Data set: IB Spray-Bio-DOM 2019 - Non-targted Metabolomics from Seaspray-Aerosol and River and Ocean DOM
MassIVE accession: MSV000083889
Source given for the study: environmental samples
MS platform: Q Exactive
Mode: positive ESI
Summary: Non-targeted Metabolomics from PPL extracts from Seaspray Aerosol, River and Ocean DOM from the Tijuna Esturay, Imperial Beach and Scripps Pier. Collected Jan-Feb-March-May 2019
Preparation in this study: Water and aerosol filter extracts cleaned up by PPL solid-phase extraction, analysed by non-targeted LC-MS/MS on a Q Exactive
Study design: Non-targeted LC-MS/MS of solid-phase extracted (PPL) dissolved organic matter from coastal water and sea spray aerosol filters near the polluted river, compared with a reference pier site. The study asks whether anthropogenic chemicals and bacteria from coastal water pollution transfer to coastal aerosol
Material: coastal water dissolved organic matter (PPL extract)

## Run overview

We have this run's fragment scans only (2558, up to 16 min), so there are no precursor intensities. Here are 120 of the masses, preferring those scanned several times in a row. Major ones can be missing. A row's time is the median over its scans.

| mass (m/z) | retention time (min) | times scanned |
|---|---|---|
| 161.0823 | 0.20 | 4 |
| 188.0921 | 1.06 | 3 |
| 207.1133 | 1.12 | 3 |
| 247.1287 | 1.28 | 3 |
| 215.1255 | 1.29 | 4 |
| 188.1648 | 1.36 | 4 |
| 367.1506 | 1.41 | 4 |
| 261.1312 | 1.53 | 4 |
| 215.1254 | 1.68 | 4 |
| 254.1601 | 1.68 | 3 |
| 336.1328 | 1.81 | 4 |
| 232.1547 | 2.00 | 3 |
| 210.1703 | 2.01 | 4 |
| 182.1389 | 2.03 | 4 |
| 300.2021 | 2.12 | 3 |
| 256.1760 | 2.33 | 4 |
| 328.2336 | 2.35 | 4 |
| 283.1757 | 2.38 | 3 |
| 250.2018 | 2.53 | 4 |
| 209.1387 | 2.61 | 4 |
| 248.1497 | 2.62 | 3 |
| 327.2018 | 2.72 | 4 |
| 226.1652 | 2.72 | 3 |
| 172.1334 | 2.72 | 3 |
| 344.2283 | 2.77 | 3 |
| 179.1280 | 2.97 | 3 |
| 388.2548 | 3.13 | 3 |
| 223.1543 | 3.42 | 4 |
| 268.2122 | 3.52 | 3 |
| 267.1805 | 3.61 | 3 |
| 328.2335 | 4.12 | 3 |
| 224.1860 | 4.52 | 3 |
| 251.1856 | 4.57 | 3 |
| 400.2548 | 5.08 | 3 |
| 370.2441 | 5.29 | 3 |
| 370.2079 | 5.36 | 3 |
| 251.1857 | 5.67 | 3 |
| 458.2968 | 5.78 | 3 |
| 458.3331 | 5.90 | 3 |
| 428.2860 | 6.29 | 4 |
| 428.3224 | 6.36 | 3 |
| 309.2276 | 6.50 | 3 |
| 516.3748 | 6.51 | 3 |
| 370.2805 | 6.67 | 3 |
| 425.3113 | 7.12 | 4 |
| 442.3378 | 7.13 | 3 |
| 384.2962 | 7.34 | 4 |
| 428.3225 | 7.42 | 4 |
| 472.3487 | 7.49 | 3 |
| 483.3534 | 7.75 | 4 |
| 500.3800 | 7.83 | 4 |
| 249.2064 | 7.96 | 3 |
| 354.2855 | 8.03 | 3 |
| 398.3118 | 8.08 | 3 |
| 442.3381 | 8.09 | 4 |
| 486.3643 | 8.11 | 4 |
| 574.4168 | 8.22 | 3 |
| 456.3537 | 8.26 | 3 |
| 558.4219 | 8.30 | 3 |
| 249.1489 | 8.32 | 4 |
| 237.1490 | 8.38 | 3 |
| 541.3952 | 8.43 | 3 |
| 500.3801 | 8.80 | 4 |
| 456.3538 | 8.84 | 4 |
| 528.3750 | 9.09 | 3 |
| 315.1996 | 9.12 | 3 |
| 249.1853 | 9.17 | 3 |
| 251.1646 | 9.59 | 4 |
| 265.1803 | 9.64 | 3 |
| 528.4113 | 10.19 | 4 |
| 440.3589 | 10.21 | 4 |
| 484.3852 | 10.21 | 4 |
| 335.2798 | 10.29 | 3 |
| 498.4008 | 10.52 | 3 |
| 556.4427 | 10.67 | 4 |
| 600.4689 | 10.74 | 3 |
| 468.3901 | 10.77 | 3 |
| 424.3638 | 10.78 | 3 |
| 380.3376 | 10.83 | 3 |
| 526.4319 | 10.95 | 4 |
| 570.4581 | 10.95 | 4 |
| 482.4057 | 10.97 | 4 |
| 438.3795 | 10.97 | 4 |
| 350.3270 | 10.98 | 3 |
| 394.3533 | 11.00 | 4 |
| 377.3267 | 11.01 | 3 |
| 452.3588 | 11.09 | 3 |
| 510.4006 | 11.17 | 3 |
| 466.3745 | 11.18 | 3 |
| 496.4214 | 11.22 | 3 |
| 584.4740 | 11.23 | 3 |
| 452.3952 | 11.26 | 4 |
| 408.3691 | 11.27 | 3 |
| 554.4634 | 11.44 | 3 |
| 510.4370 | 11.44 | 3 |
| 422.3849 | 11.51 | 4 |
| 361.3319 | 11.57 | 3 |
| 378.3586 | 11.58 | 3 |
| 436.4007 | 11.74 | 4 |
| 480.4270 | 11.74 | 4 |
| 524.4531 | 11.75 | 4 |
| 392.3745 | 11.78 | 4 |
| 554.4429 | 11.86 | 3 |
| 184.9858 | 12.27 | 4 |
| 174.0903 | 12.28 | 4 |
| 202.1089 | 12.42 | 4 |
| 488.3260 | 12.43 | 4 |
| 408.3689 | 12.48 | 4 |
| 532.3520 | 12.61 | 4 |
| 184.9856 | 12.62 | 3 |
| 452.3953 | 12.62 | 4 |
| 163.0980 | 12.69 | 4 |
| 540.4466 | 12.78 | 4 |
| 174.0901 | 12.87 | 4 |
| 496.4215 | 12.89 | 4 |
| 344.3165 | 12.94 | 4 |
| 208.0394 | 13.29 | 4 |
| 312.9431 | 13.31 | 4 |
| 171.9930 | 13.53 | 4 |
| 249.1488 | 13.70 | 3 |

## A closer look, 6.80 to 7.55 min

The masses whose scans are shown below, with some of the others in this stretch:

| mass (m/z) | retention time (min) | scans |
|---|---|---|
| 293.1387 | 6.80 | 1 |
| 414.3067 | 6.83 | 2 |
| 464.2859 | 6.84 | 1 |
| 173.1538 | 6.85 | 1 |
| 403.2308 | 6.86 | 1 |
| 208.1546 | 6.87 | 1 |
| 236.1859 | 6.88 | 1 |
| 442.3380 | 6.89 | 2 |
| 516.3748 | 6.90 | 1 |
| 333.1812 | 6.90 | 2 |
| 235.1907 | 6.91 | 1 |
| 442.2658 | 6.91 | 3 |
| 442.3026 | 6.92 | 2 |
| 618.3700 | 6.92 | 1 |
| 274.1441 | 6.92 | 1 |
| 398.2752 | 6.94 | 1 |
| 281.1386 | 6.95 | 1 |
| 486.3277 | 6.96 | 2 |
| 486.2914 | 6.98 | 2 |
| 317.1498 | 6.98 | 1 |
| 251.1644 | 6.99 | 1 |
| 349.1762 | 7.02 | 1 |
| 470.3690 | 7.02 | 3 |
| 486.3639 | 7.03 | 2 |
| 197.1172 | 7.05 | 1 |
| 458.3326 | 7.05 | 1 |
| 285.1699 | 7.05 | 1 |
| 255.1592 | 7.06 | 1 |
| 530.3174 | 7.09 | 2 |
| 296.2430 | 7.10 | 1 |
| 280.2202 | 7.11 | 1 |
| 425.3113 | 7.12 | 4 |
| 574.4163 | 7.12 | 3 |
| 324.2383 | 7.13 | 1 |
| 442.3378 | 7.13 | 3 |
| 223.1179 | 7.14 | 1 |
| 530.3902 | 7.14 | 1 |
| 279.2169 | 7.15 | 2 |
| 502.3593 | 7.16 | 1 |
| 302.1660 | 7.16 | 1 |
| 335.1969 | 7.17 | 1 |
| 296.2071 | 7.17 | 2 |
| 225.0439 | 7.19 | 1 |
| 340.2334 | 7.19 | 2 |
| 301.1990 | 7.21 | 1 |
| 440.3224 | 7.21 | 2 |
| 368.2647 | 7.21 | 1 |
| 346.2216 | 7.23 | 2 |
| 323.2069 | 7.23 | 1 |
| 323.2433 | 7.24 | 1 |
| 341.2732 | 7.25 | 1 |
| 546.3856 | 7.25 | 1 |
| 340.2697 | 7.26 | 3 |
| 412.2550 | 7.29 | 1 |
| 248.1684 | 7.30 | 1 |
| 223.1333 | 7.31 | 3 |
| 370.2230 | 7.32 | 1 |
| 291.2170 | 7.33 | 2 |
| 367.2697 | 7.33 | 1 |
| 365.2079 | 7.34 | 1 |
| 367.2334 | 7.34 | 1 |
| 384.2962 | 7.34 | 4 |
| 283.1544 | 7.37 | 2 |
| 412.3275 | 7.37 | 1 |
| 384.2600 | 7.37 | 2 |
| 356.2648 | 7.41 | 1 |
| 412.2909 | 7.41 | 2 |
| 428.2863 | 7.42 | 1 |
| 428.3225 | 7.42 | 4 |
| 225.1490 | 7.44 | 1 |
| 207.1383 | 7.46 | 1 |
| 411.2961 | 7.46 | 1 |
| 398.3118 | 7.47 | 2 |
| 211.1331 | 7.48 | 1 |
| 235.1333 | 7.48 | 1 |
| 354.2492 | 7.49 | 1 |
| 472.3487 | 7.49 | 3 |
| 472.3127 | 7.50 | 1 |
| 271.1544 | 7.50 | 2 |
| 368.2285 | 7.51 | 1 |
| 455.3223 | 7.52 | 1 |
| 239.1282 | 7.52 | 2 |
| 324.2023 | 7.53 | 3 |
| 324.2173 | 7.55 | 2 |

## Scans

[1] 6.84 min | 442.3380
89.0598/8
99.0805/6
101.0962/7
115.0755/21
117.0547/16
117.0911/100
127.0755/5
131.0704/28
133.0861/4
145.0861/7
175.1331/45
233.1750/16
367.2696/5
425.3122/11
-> [M+NH4]+ of C21H44O8; best candidate, uncertain: PPG (7), CC(O)COC(C)COC(C)COC(C)COC(C)COC(C)COC(C)CO. (p = 0.64). Class: Organooxygen compounds.
Fragment ions: m/z 89.0598 C4H9O2+; m/z 99.0805 C6H11O+; m/z 101.0962 C6H13O+; m/z 115.0755 C6H11O2+; m/z 117.0547 C5H9O3+; m/z 117.0911 C6H13O2+; m/z 127.0755 C7H11O2+; m/z 131.0704 C6H11O3+; m/z 145.0861 C7H13O3+; m/z 175.1331 C9H19O3+; m/z 233.1750 C12H25O4+; m/z 367.2696 C18H39O7+ (loss of C3H9NO); m/z 425.3122 C21H45O8+ (loss of NH3)
Possible structures for C21H44O8 [M+NH4]+ (probability): PPG (7), CC(O)COC(C)COC(C)COC(C)COC(C)COC(C)COC(C)CO (64%); CC(O)COCC(C)OCC(C)OCC(C)OCC(C)OCC(C)OCC(C)O (4%); something else (32%)

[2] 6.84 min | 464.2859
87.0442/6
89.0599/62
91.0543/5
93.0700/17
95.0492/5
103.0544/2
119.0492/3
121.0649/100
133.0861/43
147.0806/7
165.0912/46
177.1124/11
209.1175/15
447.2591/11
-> [M+NH4]+ of C22H38O9; best candidate, uncertain: OCCOCCOCCOCCOCCOCCOCCOCCOc1ccccc1. (p = 0.68). Class: Phenol ethers.
Fragment ions: m/z 87.0442 C4H7O2+; m/z 89.0599 C4H9O2+; m/z 91.0543 C7H7+; m/z 93.0700 C7H9+; m/z 95.0492 C6H7O+; m/z 121.0649 C8H9O+; m/z 147.0806 C10H11O+; m/z 165.0912 C10H13O2+; m/z 177.1124 C8H17O4+; m/z 209.1175 C12H17O3+; m/z 447.2591 C22H39O9+ (loss of NH3)
Possible structures for C22H38O9 [M+NH4]+ (probability): OCCOCCOCCOCCOCCOCCOCCOCCOc1ccccc1 (68%); something else (32%)

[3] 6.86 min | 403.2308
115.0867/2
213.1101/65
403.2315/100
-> Best ion formula, uncertain: C18H36NaO8+. (p = 0.69).
Fragment ions: m/z 213.1101 C9H18NaO4+; m/z 403.2315 C18H36NaO8+ (precursor)

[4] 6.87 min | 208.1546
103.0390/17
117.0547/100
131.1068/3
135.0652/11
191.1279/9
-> C9H22NO4+; most likely C9H18O4 as [M+NH4]+. No structure assigned. Some main peaks are unassigned, so the spectrum may be mixed.

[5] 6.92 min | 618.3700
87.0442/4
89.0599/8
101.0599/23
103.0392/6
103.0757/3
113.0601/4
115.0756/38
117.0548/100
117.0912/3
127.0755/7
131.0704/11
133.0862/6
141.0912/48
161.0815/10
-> C27H56NO14+; most likely C27H52O14 as [M+NH4]+. No structure assigned. (p = 0.89).
Fragment ions: m/z 87.0442 C4H7O2+; m/z 89.0599 C4H9O2+; m/z 101.0599 C5H9O2+; m/z 103.0392 C4H7O3+; m/z 115.0756 C6H11O2+; m/z 117.0548 C5H9O3+; m/z 127.0755 C7H11O2+; m/z 131.0704 C6H11O3+; m/z 141.0912 C8H13O2+; m/z 161.0815 C7H13O4+
Possible structures for C27H52O14 [M+NH4]+ (probability): C=COCCOCCOCCOCCOCCOCCOCCOCCOCCOCCOCCOCC(=O)OC (27%); C=COCCOCCOCCOCCOCCOCCOCCOCCOCCOCCOCCOCCC(=O)O (8%); CCCC(=O)OCCOCCOCCOCCOCCOCCOCCOCCOCCOCCOCC(=O)OC (5%); something else (60%)

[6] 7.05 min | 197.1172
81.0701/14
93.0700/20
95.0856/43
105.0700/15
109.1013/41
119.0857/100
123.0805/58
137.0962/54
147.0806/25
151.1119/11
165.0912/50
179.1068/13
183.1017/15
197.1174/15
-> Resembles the [M+H]+ spectrum of Methyl jasmonate (CCC=CCC1C(=O)CCC1CC(=O)OC, m/z 225.1485); the precursor differs by -C2H4. Ion C11H17O3+, neutral C11H16O3. Treat the relationship as a lead only.
Fragment ions: m/z 81.0701 C6H9+; m/z 93.0700 C7H9+; m/z 95.0856 C7H11+; m/z 105.0700 C8H9+ (loss of C3H8O3); m/z 109.1013 C8H13+ (loss of C3H4O3); m/z 119.0857 C9H11+ (loss of C2H6O3); m/z 123.0805 C8H11O+ (loss of C3H6O2); m/z 137.0962 C9H13O+ (loss of C2H4O2); m/z 147.0806 C10H11O+; m/z 151.1119 C10H15O+ (loss of CH2O2); m/z 165.0912 C10H13O2+ (loss of CH4O); m/z 179.1068 C11H15O2+ (loss of H2O); m/z 197.1174 C11H17O3+ (precursor)

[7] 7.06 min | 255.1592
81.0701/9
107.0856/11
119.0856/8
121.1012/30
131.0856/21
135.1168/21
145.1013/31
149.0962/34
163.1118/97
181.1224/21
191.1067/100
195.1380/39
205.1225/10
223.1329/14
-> The ion is C14H23O4+. (p = 1.00).
Fragment ions: m/z 81.0701 C6H9+; m/z 107.0856 C8H11+; m/z 119.0856 C9H11+; m/z 121.1012 C9H13+; m/z 131.0856 C10H11+; m/z 135.1168 C10H15+; m/z 145.1013 C11H13+; m/z 149.0962 C10H13O+; m/z 163.1118 C11H15O+ (loss of C3H8O3); m/z 181.1224 C11H17O2+ (loss of C3H6O2); m/z 191.1067 C12H15O2+; m/z 195.1380 C12H19O2+ (loss of C2H4O2); m/z 205.1225 C13H17O2+; m/z 223.1329 C13H19O3+ (loss of CH4O)

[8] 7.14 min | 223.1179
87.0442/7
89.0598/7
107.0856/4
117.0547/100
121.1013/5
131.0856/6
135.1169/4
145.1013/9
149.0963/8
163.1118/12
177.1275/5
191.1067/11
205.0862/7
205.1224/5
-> C9H19O6+; most likely C9H18O6 as [M+H]+. No structure assigned. (p = 0.97).
Fragment ions: m/z 87.0442 C4H7O2+; m/z 89.0598 C4H9O2+; m/z 107.0856 C8H11+; m/z 117.0547 C5H9O3+
Possible structures for C9H18O6 [M+H]+ (probability): 2-[2-(2-hydroxyethoxy)ethoxy]ethyl 2-methoxyacetate, COCC(=O)OCCOCCOCCO (10%); methyl 2-[2-[2-(2-hydroxyethoxy)ethoxy]ethoxy]acetate, COC(=O)COCCOCCOCCO (4%); something else (86%)

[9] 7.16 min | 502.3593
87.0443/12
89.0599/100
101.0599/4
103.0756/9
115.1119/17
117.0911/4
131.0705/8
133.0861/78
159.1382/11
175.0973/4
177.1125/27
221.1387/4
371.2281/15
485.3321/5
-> C23H52NO10+; most likely C23H48O10 as [M+NH4]+. No structure assigned. (p = 0.98). Class: Organooxygen compounds.
Fragment ions: m/z 87.0443 C4H7O2+; m/z 89.0599 C4H9O2+; m/z 103.0756 C5H11O2+; m/z 115.1119 C7H15O+; m/z 131.0705 C6H11O3+; m/z 159.1382 C9H19O2+; m/z 177.1125 C8H17O4+; m/z 371.2281 C16H35O9+; m/z 485.3321 C23H49O10+ (loss of NH3)
Possible structures for C23H48O10 [M+NH4]+ (probability): CCCCCOCCOCCOCCOCCOCCOCCOCCOCCOCCO (34%); CC(C)CCOCCOCCOCCOCCOCCOCCOCCOCCOCCO (15%); CCC(C)COCCOCCOCCOCCOCCOCCOCCOCCOCCO (11%); something else (40%)

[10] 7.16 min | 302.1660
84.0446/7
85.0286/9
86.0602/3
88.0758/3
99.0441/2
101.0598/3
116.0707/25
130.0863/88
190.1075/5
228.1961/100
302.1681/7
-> Fragments with one fitting formula: 85.0286 C4H5O2+, 84.0446 C4H6NO+. Formula: undetermined. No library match.

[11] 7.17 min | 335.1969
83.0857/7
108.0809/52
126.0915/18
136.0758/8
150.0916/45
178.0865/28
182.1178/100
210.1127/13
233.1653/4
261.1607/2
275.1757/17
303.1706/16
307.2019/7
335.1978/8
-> The ion is C18H27N2O4+. (p = 0.97).
Fragment ions: m/z 83.0857 C6H11+; m/z 108.0809 C7H10N+; m/z 126.0915 C7H12NO+; m/z 136.0758 C8H10NO+; m/z 150.0916 C9H12NO+; m/z 178.0865 C10H12NO2+; m/z 182.1178 C10H16NO2+; m/z 210.1127 C11H16NO3+; m/z 275.1757 C16H23N2O2+ (loss of C2H4O2); m/z 303.1706 C17H23N2O3+ (loss of CH4O); m/z 307.2019 C17H27N2O3+ (loss of CO); m/z 335.1978 C18H27N2O4+ (precursor)

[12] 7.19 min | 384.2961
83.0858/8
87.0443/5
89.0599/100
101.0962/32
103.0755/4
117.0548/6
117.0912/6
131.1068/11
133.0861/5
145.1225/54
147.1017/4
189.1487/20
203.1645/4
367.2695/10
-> C18H42NO7+; most likely C18H38O7 as [M+NH4]+. No structure assigned. (p = 0.99). Class: Organooxygen compounds.
Fragment ions: m/z 83.0858 C6H11+; m/z 87.0443 C4H7O2+; m/z 89.0599 C4H9O2+; m/z 101.0962 C6H13O+; m/z 103.0755 C5H11O2+; m/z 117.0548 C5H9O3+; m/z 117.0912 C6H13O2+; m/z 131.1068 C7H15O2+; m/z 145.1225 C8H17O2+; m/z 189.1487 C10H21O3+; m/z 203.1645 C11H23O3+; m/z 367.2695 C18H39O7+ (loss of NH3)

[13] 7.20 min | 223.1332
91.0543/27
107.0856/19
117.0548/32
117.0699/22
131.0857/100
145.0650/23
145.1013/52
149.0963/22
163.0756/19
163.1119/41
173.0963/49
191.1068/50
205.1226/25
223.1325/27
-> Level 3: related to the [M+H]+ ion of Methyl jasmonate, CCC=CCC1C(=O)CCC1CC(=O)OC, with -H2 (-2.0157 Da). Likely C13H18O3, observed as [M+H]+. Treat the relationship as a lead only.
Fragment ions: m/z 91.0543 C7H7+; m/z 107.0856 C8H11+; m/z 117.0699 C9H9+; m/z 131.0857 C10H11+ (loss of C3H8O3); m/z 145.1013 C11H13+ (loss of C2H6O3); m/z 149.0963 C10H13O+ (loss of C3H6O2); m/z 163.0756 C10H11O2+ (loss of C3H8O); m/z 163.1119 C11H15O+ (loss of C2H4O2); m/z 173.0963 C12H13O+; m/z 191.1068 C12H15O2+ (loss of CH4O); m/z 205.1226 C13H17O2+ (loss of H2O); m/z 223.1325 C13H19O3+ (precursor)

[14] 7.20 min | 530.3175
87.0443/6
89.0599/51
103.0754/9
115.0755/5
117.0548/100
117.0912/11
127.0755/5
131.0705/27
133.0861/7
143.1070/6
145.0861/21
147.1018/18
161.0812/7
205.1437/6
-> C23H48NO12+; most likely C23H44O12 as [M+NH4]+. No structure assigned. (p = 0.88). Class: Carboxylic acids and derivatives.
Fragment ions: m/z 87.0443 C4H7O2+; m/z 89.0599 C4H9O2+; m/z 103.0754 C5H11O2+; m/z 115.0755 C6H11O2+; m/z 117.0548 C5H9O3+; m/z 117.0912 C6H13O2+; m/z 127.0755 C7H11O2+; m/z 131.0705 C6H11O3+; m/z 143.1070 C8H15O2+; m/z 145.0861 C7H13O3+; m/z 147.1018 C7H15O3+; m/z 161.0812 C7H13O4+; m/z 205.1437 C10H21O4+
Possible structures (probability): COC(=O)COCCOCCOCCOCCOCCOCCOCCOCC(=O)OC(C)(C)C as [M+NH4]+ (16%); CCOC(=O)CCOCCOCCOCCOCCOCCOCCOCCOCCC(=O)OC as [M+NH4]+ (8%); NCCOCCOCCOCCOCCOCCOCCOCCOCCOCCOCCC(=O)O as [M+H]+ (6%); COC(=O)COCCOCCOCCOCCOCCOCCOCCOCCOCCOCCN as [M+H]+ (5%); C=COCCOCCOCCOCCOCCOCCOCCOCCOCCOCC(=O)OC as [M+NH4]+ (3%); something else (62%)

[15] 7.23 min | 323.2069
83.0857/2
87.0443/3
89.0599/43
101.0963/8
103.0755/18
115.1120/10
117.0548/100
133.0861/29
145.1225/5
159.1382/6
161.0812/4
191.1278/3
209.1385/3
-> C15H31O7+; most likely C15H30O7 as [M+H]+. No structure assigned. (p = 0.98).
Fragment ions: m/z 89.0599 C4H9O2+; m/z 101.0963 C6H13O+; m/z 103.0755 C5H11O2+; m/z 115.1120 C7H15O+; m/z 117.0548 C5H9O3+; m/z 145.1225 C8H17O2+; m/z 159.1382 C9H19O2+

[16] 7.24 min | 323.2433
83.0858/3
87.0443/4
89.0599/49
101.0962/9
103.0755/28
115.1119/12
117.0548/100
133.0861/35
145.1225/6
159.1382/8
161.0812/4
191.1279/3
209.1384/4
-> C16H35O6+; most likely C16H34O6 as [M+H]+. No structure assigned. (p = 0.98).
Fragment ions: m/z 87.0443 C4H7O2+; m/z 89.0599 C4H9O2+; m/z 101.0962 C6H13O+; m/z 103.0755 C5H11O2+; m/z 115.1119 C7H15O+; m/z 117.0548 C5H9O3+; m/z 145.1225 C8H17O2+; m/z 159.1382 C9H19O2+
Possible structures for C16H34O6 [M+H]+ (probability): CCCCCOCCOCCOCCOCCOCCOC (18%); something else (82%)

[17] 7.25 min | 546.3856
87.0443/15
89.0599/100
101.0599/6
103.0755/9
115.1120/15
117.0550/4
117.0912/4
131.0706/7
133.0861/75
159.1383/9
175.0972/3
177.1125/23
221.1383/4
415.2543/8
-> C25H56NO11+; most likely C25H52O11 as [M+NH4]+. No structure assigned. (p = 0.93). Class: Organooxygen compounds.
Fragment ions: m/z 87.0443 C4H7O2+; m/z 89.0599 C4H9O2+; m/z 101.0599 C5H9O2+; m/z 103.0755 C5H11O2+; m/z 115.1120 C7H15O+; m/z 117.0550 C5H9O3+; m/z 131.0706 C6H11O3+; m/z 159.1383 C9H19O2+; m/z 177.1125 C8H17O4+; m/z 415.2543 C18H39O10+
Possible structures for C25H52O11 [M+NH4]+ (probability): CC(CO)OCC(C)OCC(C)OCC(C)OCC(C)OCCOCCOCCOCCOCCO (in silico) (11%); CC(O)COC(C)COC(C)COC(C)COC(C)COCCOCCOCCOCCOCCO (in silico) (5%); something else (84%)

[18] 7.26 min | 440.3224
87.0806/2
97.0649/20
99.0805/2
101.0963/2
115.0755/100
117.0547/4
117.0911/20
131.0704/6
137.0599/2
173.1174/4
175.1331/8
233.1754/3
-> C21H46NO8+; most likely C21H42O8 as [M+NH4]+. No structure assigned. (p = 0.99). Class: Organooxygen compounds.
Fragment ions: m/z 97.0649 C6H9O+; m/z 115.0755 C6H11O2+; m/z 117.0911 C6H13O2+; m/z 131.0704 C6H11O3+; m/z 173.1174 C9H17O3+; m/z 175.1331 C9H19O3+
Possible structures for C21H42O8 [M+NH4]+ (probability): CC(O)COC(C)COC(C)COC(C)COC(C)COC(C)COCC1CO1 (in silico) (13%); something else (87%)

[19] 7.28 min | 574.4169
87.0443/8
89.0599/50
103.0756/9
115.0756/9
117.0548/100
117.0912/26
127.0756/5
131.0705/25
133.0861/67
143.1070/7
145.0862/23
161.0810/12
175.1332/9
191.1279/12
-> C27H60NO11+; most likely C27H56O11 as [M+NH4]+. No structure assigned. (p = 0.93).
Fragment ions: m/z 87.0443 C4H7O2+; m/z 89.0599 C4H9O2+; m/z 103.0756 C5H11O2+; m/z 115.0756 C6H11O2+; m/z 117.0548 C5H9O3+; m/z 117.0912 C6H13O2+; m/z 127.0756 C7H11O2+; m/z 131.0705 C6H11O3+; m/z 143.1070 C8H15O2+; m/z 145.0862 C7H13O3+; m/z 161.0810 C7H13O4+; m/z 175.1332 C9H19O3+; m/z 191.1279 C9H19O4+

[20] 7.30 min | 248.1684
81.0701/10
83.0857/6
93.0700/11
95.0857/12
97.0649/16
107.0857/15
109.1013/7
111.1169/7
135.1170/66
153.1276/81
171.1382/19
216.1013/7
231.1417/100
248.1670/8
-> The ion is C12H26NO2S+. (p = 0.98).
Fragment ions: m/z 81.0701 C6H9+; m/z 83.0857 C6H11+; m/z 93.0700 C7H9+; m/z 95.0857 C7H11+; m/z 97.0649 C6H9O+; m/z 107.0857 C8H11+; m/z 109.1013 C8H13+; m/z 111.1169 C8H15+; m/z 135.1170 C10H15+; m/z 153.1276 C10H17O+; m/z 171.1382 C10H19O2+ (loss of C2H7NS); m/z 231.1417 C12H23O2S+ (loss of NH3); m/z 248.1670 C12H26NO2S+ (precursor)

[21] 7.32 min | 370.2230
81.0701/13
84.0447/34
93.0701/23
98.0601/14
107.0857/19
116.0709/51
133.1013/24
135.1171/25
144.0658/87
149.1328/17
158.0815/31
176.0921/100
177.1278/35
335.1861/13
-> The ion is C19H32NO6+. (p = 0.97).
Fragment ions: m/z 81.0701 C6H9+; m/z 84.0447 C4H6NO+; m/z 93.0701 C7H9+; m/z 98.0601 C5H8NO+; m/z 107.0857 C8H11+; m/z 116.0709 C5H10NO2+; m/z 135.1171 C10H15+; m/z 144.0658 C6H10NO3+; m/z 149.1328 C11H17+; m/z 158.0815 C7H12NO3+; m/z 176.0921 C7H14NO4+; m/z 177.1278 C12H17O+; m/z 335.1861 C19H27O5+ (loss of H2O + NH3)

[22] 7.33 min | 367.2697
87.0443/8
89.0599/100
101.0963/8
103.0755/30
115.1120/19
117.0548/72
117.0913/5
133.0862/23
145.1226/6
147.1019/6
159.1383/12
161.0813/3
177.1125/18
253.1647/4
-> Elutes with scan 12, and the two masses fit one molecule, C18H38O7, as [M+NH4]+ there and [M+H]+ here. So this ion is probably C18H39O7+.
Fragment ions: m/z 87.0443 C4H7O2+; m/z 89.0599 C4H9O2+; m/z 101.0963 C6H13O+; m/z 103.0755 C5H11O2+; m/z 115.1120 C7H15O+; m/z 117.0548 C5H9O3+; m/z 117.0913 C6H13O2+; m/z 145.1226 C8H17O2+; m/z 147.1019 C7H15O3+; m/z 159.1383 C9H19O2+; m/z 177.1125 C8H17O4+

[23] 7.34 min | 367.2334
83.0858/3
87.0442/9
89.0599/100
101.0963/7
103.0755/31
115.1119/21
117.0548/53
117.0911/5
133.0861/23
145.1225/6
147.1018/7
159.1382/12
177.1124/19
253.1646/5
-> C17H35O8+; most likely C17H34O8 as [M+H]+. No structure assigned. (p = 0.96).
Fragment ions: m/z 87.0442 C4H7O2+; m/z 89.0599 C4H9O2+; m/z 101.0963 C6H13O+; m/z 103.0755 C5H11O2+; m/z 115.1119 C7H15O+; m/z 117.0548 C5H9O3+; m/z 117.0911 C6H13O2+; m/z 145.1225 C8H17O2+; m/z 147.1018 C7H15O3+; m/z 159.1382 C9H19O2+; m/z 177.1124 C8H17O4+; m/z 253.1646 C11H25O6+

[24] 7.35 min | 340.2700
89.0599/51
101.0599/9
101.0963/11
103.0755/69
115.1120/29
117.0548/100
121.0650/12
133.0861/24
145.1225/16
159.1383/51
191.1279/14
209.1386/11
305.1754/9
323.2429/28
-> Comes out with scan 16, and together they fit one molecule, C16H34O6, as [M+H]+ there and [M+NH4]+ here. The ion is then C16H38NO6+.
Fragment ions: m/z 89.0599 C4H9O2+; m/z 101.0599 C5H9O2+; m/z 101.0963 C6H13O+; m/z 103.0755 C5H11O2+; m/z 115.1120 C7H15O+; m/z 117.0548 C5H9O3+; m/z 121.0650 C8H9O+; m/z 145.1225 C8H17O2+; m/z 159.1383 C9H19O2+; m/z 209.1386 C9H21O5+; m/z 323.2429 C16H35O6+ (loss of NH3)

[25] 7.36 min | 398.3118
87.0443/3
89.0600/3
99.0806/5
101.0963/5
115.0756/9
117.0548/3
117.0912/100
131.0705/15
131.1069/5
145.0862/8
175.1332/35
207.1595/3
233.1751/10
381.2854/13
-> C19H44NO7+; most likely C19H40O7 as [M+NH4]+. No structure assigned. (p = 0.95). Class: Organooxygen compounds.
Fragment ions: m/z 99.0806 C6H11O+; m/z 101.0963 C6H13O+; m/z 115.0756 C6H11O2+; m/z 117.0912 C6H13O2+; m/z 131.0705 C6H11O3+; m/z 131.1069 C7H15O2+; m/z 145.0862 C7H13O3+; m/z 175.1332 C9H19O3+; m/z 381.2854 C19H41O7+ (loss of NH3)
Possible structures for C19H40O7 [M+NH4]+ (probability): COCC(C)OCC(C)OCC(C)OCC(C)OCC(C)OCC(C)O (24%); COC(C)COC(C)COC(C)COC(C)COC(C)COC(C)CO (19%); COCCCOCCCOCCCOCCCOCCCOCCCO (3%); something else (54%)

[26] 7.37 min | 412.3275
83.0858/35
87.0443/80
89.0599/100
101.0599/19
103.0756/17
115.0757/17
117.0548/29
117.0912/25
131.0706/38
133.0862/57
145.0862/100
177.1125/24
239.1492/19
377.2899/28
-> C20H46NO7+; most likely C20H42O7 as [M+NH4]+. No structure assigned. (p = 0.91).
Fragment ions: m/z 83.0858 C6H11+; m/z 87.0443 C4H7O2+; m/z 89.0599 C4H9O2+; m/z 101.0599 C5H9O2+; m/z 103.0756 C5H11O2+; m/z 115.0757 C6H11O2+; m/z 117.0548 C5H9O3+; m/z 117.0912 C6H13O2+; m/z 131.0706 C6H11O3+; m/z 145.0862 C7H13O3+; m/z 177.1125 C8H17O4+; m/z 239.1492 C10H23O6+; m/z 377.2899 C20H41O6+ (loss of H2O + NH3)

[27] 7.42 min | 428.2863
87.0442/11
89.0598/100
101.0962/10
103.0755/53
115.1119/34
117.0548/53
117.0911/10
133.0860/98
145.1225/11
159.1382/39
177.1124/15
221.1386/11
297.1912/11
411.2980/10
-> The ion is C19H42NO9+. Another ion of the same compound would help confirm this. (p = 0.92).
Fragment ions: m/z 87.0442 C4H7O2+; m/z 89.0598 C4H9O2+; m/z 101.0962 C6H13O+; m/z 103.0755 C5H11O2+; m/z 115.1119 C7H15O+; m/z 117.0548 C5H9O3+; m/z 117.0911 C6H13O2+; m/z 145.1225 C8H17O2+; m/z 159.1382 C9H19O2+; m/z 177.1124 C8H17O4+; m/z 221.1386 C10H21O5+; m/z 297.1912 C13H29O7+

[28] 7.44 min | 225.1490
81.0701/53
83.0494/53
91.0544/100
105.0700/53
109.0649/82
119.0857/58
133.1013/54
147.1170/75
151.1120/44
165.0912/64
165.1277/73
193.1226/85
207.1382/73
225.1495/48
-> C13H21O3+; most likely C13H20O3 as [M+H]+. No structure assigned. (p = 0.97).
Fragment ions: m/z 81.0701 C6H9+; m/z 83.0494 C5H7O+; m/z 91.0544 C7H7+; m/z 105.0700 C8H9+; m/z 109.0649 C7H9O+; m/z 119.0857 C9H11+; m/z 147.1170 C11H15+ (loss of C2H6O3); m/z 151.1120 C10H15O+ (loss of C3H6O2); m/z 165.0912 C10H13O2+ (loss of C3H8O); m/z 165.1277 C11H17O+ (loss of C2H4O2); m/z 193.1226 C12H17O2+ (loss of CH4O); m/z 207.1382 C13H19O2+ (loss of H2O); m/z 225.1495 C13H21O3+ (precursor)

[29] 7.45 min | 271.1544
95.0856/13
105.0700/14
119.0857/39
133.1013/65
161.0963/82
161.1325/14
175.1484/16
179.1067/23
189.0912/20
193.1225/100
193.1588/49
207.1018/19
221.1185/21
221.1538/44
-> C14H23O5+; most likely C14H22O5 as [M+H]+. No structure assigned. (p = 0.92).
Fragment ions: m/z 95.0856 C7H11+; m/z 105.0700 C8H9+; m/z 119.0857 C9H11+; m/z 161.0963 C11H13O+; m/z 161.1325 C12H17+; m/z 175.1484 C13H19+ (loss of CH4O5); m/z 179.1067 C11H15O2+ (loss of C3H8O3); m/z 189.0912 C12H13O2+; m/z 193.1225 C12H17O2+ (loss of C2H6O3); m/z 193.1588 C13H21O+ (loss of CH2O4); m/z 207.1018 C12H15O3+; m/z 221.1185 C13H17O3+

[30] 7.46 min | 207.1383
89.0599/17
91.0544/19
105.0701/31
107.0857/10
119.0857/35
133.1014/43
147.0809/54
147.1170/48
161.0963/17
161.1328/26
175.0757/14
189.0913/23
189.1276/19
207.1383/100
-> Elutes with scan 28, and the two masses fit one molecule, C13H20O3, as [M+H]+ there and [M+H-H2O]+ here. That would make the ion C13H19O2+.
Fragment ions: m/z 91.0544 C7H7+; m/z 105.0701 C8H9+; m/z 107.0857 C8H11+; m/z 119.0857 C9H11+ (loss of C4H8O2); m/z 147.0809 C10H11O+ (loss of C3H8O); m/z 147.1170 C11H15+ (loss of C2H4O2); m/z 161.0963 C11H13O+ (loss of C2H6O); m/z 161.1328 C12H17+ (loss of CH2O2); m/z 189.1276 C13H17O+ (loss of H2O); m/z 207.1383 C13H19O2+ (precursor)

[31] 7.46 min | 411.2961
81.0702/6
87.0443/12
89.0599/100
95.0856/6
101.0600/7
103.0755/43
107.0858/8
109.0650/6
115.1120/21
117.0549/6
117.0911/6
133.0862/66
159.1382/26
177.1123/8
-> C20H43O8+; most likely C20H42O8 as [M+H]+. No structure assigned. (p = 0.96). Class: Organooxygen compounds.
Fragment ions: m/z 81.0702 C6H9+; m/z 87.0443 C4H7O2+; m/z 89.0599 C4H9O2+; m/z 95.0856 C7H11+; m/z 101.0600 C5H9O2+; m/z 103.0755 C5H11O2+; m/z 107.0858 C8H11+; m/z 109.0650 C7H9O+; m/z 115.1120 C7H15O+; m/z 117.0549 C5H9O3+; m/z 117.0911 C6H13O2+; m/z 159.1382 C9H19O2+; m/z 177.1123 C8H17O4+

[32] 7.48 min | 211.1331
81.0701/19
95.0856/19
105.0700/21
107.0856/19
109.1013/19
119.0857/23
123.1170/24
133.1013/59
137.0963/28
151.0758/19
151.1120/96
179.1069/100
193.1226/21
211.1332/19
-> The ion is C12H19O3+. (p = 1.00).
Fragment ions: m/z 81.0701 C6H9+; m/z 95.0856 C7H11+; m/z 105.0700 C8H9+; m/z 107.0856 C8H11+; m/z 109.1013 C8H13+; m/z 119.0857 C9H11+ (loss of C3H8O3); m/z 123.1170 C9H15+ (loss of C3H4O3); m/z 137.0963 C9H13O+ (loss of C3H6O2); m/z 151.0758 C9H11O2+ (loss of C3H8O); m/z 151.1120 C10H15O+ (loss of C2H4O2); m/z 179.1069 C11H15O2+ (loss of CH4O); m/z 193.1226 C12H17O2+ (loss of H2O); m/z 211.1332 C12H19O3+ (precursor)

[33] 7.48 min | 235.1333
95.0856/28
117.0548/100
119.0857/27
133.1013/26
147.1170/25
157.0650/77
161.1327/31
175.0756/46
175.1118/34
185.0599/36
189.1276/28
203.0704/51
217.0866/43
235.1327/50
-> The ion is C14H19O3+. (p = 0.99).
Fragment ions: m/z 95.0856 C7H11+; m/z 117.0548 C5H9O3+; m/z 119.0857 C9H11+; m/z 147.1170 C11H15+ (loss of C3H4O3); m/z 157.0650 C11H9O+; m/z 161.1327 C12H17+ (loss of C2H2O3); m/z 175.0756 C11H11O2+ (loss of C3H8O); m/z 175.1118 C12H15O+ (loss of C2H4O2); m/z 189.1276 C13H17O+ (loss of CH2O2); m/z 235.1327 C14H19O3+ (precursor)

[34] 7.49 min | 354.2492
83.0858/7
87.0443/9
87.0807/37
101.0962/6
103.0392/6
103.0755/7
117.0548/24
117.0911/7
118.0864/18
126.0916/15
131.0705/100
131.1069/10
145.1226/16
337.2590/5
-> C16H36NO7+; most likely C16H32O7 as [M+NH4]+. No structure assigned. (p = 0.94).
Fragment ions: m/z 83.0858 C6H11+; m/z 87.0443 C4H7O2+; m/z 87.0807 C5H11O+; m/z 101.0962 C6H13O+; m/z 103.0392 C4H7O3+; m/z 103.0755 C5H11O2+; m/z 117.0548 C5H9O3+; m/z 117.0911 C6H13O2+; m/z 131.0705 C6H11O3+; m/z 131.1069 C7H15O2+; m/z 145.1226 C8H17O2+

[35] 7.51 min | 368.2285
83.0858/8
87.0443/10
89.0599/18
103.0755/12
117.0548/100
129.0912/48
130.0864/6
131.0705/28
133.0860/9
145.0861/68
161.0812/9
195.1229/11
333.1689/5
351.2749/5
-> C16H34NO8+; most likely C16H30O8 as [M+NH4]+. No structure assigned. (p = 0.94).
Fragment ions: m/z 83.0858 C6H11+; m/z 87.0443 C4H7O2+; m/z 89.0599 C4H9O2+; m/z 103.0755 C5H11O2+; m/z 117.0548 C5H9O3+; m/z 129.0912 C7H13O2+; m/z 131.0705 C6H11O3+; m/z 145.0861 C7H13O3+; m/z 161.0812 C7H13O4+; m/z 195.1229 C8H19O5+
Possible structures for C16H30O8 [M+NH4]+ (probability): CCOC(=O)CCOCCOCCOCCOCCC(=O)OCC (10%); something else (90%)

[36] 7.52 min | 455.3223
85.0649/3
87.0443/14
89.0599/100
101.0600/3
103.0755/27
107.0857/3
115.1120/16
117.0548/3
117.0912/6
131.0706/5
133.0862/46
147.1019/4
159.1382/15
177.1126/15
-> The ion is C22H47O9+. (p = 1.00). Class: Organooxygen compounds.
Fragment ions: m/z 87.0443 C4H7O2+; m/z 89.0599 C4H9O2+; m/z 103.0755 C5H11O2+; m/z 115.1120 C7H15O+; m/z 117.0912 C6H13O2+; m/z 131.0706 C6H11O3+; m/z 159.1382 C9H19O2+; m/z 177.1126 C8H17O4+

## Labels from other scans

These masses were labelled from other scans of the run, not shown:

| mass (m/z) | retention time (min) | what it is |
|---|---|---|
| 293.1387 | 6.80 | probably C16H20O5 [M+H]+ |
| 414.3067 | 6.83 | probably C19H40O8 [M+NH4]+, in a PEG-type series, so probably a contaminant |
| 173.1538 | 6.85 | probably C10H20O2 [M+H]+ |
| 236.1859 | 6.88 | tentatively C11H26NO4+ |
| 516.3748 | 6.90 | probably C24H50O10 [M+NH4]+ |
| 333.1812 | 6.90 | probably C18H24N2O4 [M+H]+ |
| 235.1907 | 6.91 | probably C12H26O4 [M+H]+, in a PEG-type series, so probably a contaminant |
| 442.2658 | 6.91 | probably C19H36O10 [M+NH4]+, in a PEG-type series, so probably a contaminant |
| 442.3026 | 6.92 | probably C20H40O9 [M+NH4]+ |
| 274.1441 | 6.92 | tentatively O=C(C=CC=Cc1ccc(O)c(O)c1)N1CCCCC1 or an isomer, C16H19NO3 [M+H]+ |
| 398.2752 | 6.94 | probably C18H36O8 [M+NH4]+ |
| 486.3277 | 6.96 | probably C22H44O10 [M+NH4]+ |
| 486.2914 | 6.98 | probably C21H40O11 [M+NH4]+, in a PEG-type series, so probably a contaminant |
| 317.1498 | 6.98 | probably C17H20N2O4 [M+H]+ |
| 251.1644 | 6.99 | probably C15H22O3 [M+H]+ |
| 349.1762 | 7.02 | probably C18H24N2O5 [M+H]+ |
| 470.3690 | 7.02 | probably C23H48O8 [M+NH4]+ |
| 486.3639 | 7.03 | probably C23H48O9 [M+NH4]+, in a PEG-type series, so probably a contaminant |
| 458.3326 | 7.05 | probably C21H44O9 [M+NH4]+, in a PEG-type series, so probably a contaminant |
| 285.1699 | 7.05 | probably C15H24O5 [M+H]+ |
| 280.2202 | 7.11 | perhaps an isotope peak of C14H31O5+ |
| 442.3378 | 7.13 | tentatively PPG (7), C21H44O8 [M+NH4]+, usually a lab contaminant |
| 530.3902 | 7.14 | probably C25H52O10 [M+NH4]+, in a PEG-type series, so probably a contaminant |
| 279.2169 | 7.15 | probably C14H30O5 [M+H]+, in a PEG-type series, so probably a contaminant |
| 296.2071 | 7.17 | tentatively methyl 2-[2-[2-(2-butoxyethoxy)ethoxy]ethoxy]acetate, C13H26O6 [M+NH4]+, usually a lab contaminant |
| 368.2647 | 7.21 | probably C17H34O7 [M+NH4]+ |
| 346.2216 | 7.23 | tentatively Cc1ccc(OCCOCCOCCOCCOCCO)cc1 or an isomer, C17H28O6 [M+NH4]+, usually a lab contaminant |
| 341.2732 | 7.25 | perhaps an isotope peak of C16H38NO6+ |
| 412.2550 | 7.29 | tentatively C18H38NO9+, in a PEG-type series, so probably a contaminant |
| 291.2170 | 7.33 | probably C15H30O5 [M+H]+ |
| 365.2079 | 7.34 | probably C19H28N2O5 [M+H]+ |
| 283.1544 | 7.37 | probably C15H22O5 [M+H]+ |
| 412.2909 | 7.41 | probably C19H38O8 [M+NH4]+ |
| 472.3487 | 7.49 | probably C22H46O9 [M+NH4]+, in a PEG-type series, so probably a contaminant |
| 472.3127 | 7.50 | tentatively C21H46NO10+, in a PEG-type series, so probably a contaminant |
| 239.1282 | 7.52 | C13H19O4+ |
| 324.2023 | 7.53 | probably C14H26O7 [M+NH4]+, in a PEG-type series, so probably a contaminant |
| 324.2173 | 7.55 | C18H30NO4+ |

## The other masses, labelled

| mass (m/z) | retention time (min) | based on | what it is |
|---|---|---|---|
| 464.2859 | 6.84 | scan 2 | tentatively OCCOCCOCCOCCOCCOCCOCCOCCOc1ccccc1, C22H38O9 [M+NH4]+, usually a lab contaminant |
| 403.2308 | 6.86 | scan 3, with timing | probably [2M+Na]+ of the molecule that gives 208.1546 (C9H18O4) |
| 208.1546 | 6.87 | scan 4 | probably C9H18O4 [M+NH4]+ (the spectrum may be mixed) |
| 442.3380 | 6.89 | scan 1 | tentatively PPG (7), C21H44O8 [M+NH4]+, usually a lab contaminant |
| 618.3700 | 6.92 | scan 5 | probably C27H52O14 [M+NH4]+ |
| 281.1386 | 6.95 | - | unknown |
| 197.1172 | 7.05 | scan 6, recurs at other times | probably C11H16O3 [M+H]+ (perhaps background, or a peak's tail) |
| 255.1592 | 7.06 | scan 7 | C14H23O4+ |
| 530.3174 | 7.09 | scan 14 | probably C23H44O12 [M+NH4]+, in a PEG-type series, so probably a contaminant |
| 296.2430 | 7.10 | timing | probably [M+NH4]+ of the molecule that gives 279.2169 (C14H30O5), in a PEG-type series, so probably a contaminant |
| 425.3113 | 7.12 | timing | probably [M+H]+ of the molecule that gives 442.3378 (tentatively PPG (7)), usually a lab contaminant |
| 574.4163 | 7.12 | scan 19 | probably C27H56O11 [M+NH4]+, in a PEG-type series, so probably a contaminant |
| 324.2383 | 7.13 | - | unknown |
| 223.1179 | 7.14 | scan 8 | probably C9H18O6 [M+H]+ |
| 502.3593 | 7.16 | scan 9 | probably C23H48O10 [M+NH4]+, in a PEG-type series, so probably a contaminant |
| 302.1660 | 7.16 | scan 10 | unknown |
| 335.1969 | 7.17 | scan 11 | C18H27N2O4+ |
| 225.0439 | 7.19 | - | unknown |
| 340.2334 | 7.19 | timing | probably [M+NH4]+ of the molecule that gives 323.2069 (C15H30O7) |
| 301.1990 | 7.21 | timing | probably [M+Na]+ of the molecule that gives 279.2169 (C14H30O5), in a PEG-type series, so probably a contaminant |
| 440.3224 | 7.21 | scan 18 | probably C21H42O8 [M+NH4]+ |
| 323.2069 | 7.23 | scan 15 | probably C15H30O7 [M+H]+ |
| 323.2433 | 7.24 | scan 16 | probably C16H34O6 [M+H]+, in a PEG-type series, so probably a contaminant |
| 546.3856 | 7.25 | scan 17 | probably C25H52O11 [M+NH4]+, in a PEG-type series, so probably a contaminant |
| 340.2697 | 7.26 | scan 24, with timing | probably [M+NH4]+ of the molecule that gives 323.2433 (C16H34O6), in a PEG-type series, so probably a contaminant |
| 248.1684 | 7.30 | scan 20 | C12H26NO2S+ |
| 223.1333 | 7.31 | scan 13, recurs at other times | probably C13H18O3 [M+H]+ (perhaps background, or a peak's tail) |
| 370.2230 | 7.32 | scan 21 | C19H32NO6+ |
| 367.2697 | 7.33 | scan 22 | probably C18H38O7 [M+H]+, in a PEG-type series, so probably a contaminant |
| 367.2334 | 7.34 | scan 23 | probably C17H34O8 [M+H]+ |
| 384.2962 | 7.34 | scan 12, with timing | probably [M+NH4]+ of the molecule that gives 367.2697 (C18H38O7), in a PEG-type series, so probably a contaminant |
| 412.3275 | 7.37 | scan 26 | probably C20H42O7 [M+NH4]+ |
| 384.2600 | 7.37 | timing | probably [M+NH4]+ of the molecule that gives 367.2334 (C17H34O8) |
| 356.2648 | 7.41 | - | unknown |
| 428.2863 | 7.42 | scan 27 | probably C19H42NO9+, in a PEG-type series, so probably a contaminant |
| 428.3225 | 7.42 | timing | probably [M+NH4]+ of the molecule that gives 411.2961 (C20H42O8), in a PEG-type series, so probably a contaminant |
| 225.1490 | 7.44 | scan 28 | probably C13H20O3 [M+H]+ |
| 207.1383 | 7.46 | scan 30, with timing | probably [M+H-H2O]+ of the molecule that gives 225.1490 (C13H20O3) |
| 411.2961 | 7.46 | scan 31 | probably C20H42O8 [M+H]+, in a PEG-type series, so probably a contaminant |
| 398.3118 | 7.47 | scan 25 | probably C19H40O7 [M+NH4]+, in a PEG-type series, so probably a contaminant |
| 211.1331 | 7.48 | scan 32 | C12H19O3+ |
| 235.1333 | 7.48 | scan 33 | C14H19O3+ |
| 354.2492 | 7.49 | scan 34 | probably C16H32O7 [M+NH4]+ |
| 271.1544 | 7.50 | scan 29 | probably C14H22O5 [M+H]+ |
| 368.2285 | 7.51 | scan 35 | probably C16H30O8 [M+NH4]+, in a PEG-type series, so probably a contaminant |
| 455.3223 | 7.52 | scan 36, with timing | probably [M+H]+ of the molecule that gives 472.3487 (C22H46O9), in a PEG-type series, so probably a contaminant |

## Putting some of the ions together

- At 6.87 min, 2 masses probably come from one molecule, C9H18O4: 208.1546 [M+NH4]+ and 403.2308 [2M+Na]+.
- At 7.13 min, 2 masses probably come from one molecule, tentatively PPG (7) (C21H44O8), usually a lab contaminant: 442.3378 [M+NH4]+ and 425.3113 [M+H]+.
- At 7.15 min, 3 masses probably come from one molecule, C14H30O5, in a PEG-type series, so probably a contaminant: 279.2169 [M+H]+, 301.1990 [M+Na]+ and 296.2430 [M+NH4]+.
- At 7.23 min, 2 masses probably come from one molecule, C15H30O7: 323.2069 [M+H]+ and 340.2334 [M+NH4]+.
- At 7.24 min, 2 masses probably come from one molecule, C16H34O6, in a PEG-type series, so probably a contaminant: 323.2433 [M+H]+ and 340.2697 [M+NH4]+.
- At 7.33 min, 2 masses probably come from one molecule, C18H38O7, in a PEG-type series, so probably a contaminant: 367.2697 [M+H]+ and 384.2962 [M+NH4]+.
- At 7.34 min, 2 masses probably come from one molecule, C17H34O8: 367.2334 [M+H]+ and 384.2600 [M+NH4]+.
- At 7.44 min, 2 masses probably come from one molecule, C13H20O3: 225.1490 [M+H]+ and 207.1383 [M+H-H2O]+.
- At 7.46 min, 2 masses probably come from one molecule, C20H42O8, in a PEG-type series, so probably a contaminant: 411.2961 [M+H]+ and 428.3225 [M+NH4]+.
- At 7.49 min, 2 masses probably come from one molecule, C22H46O9, in a PEG-type series, so probably a contaminant: 472.3487 [M+NH4]+ and 455.3223 [M+H]+.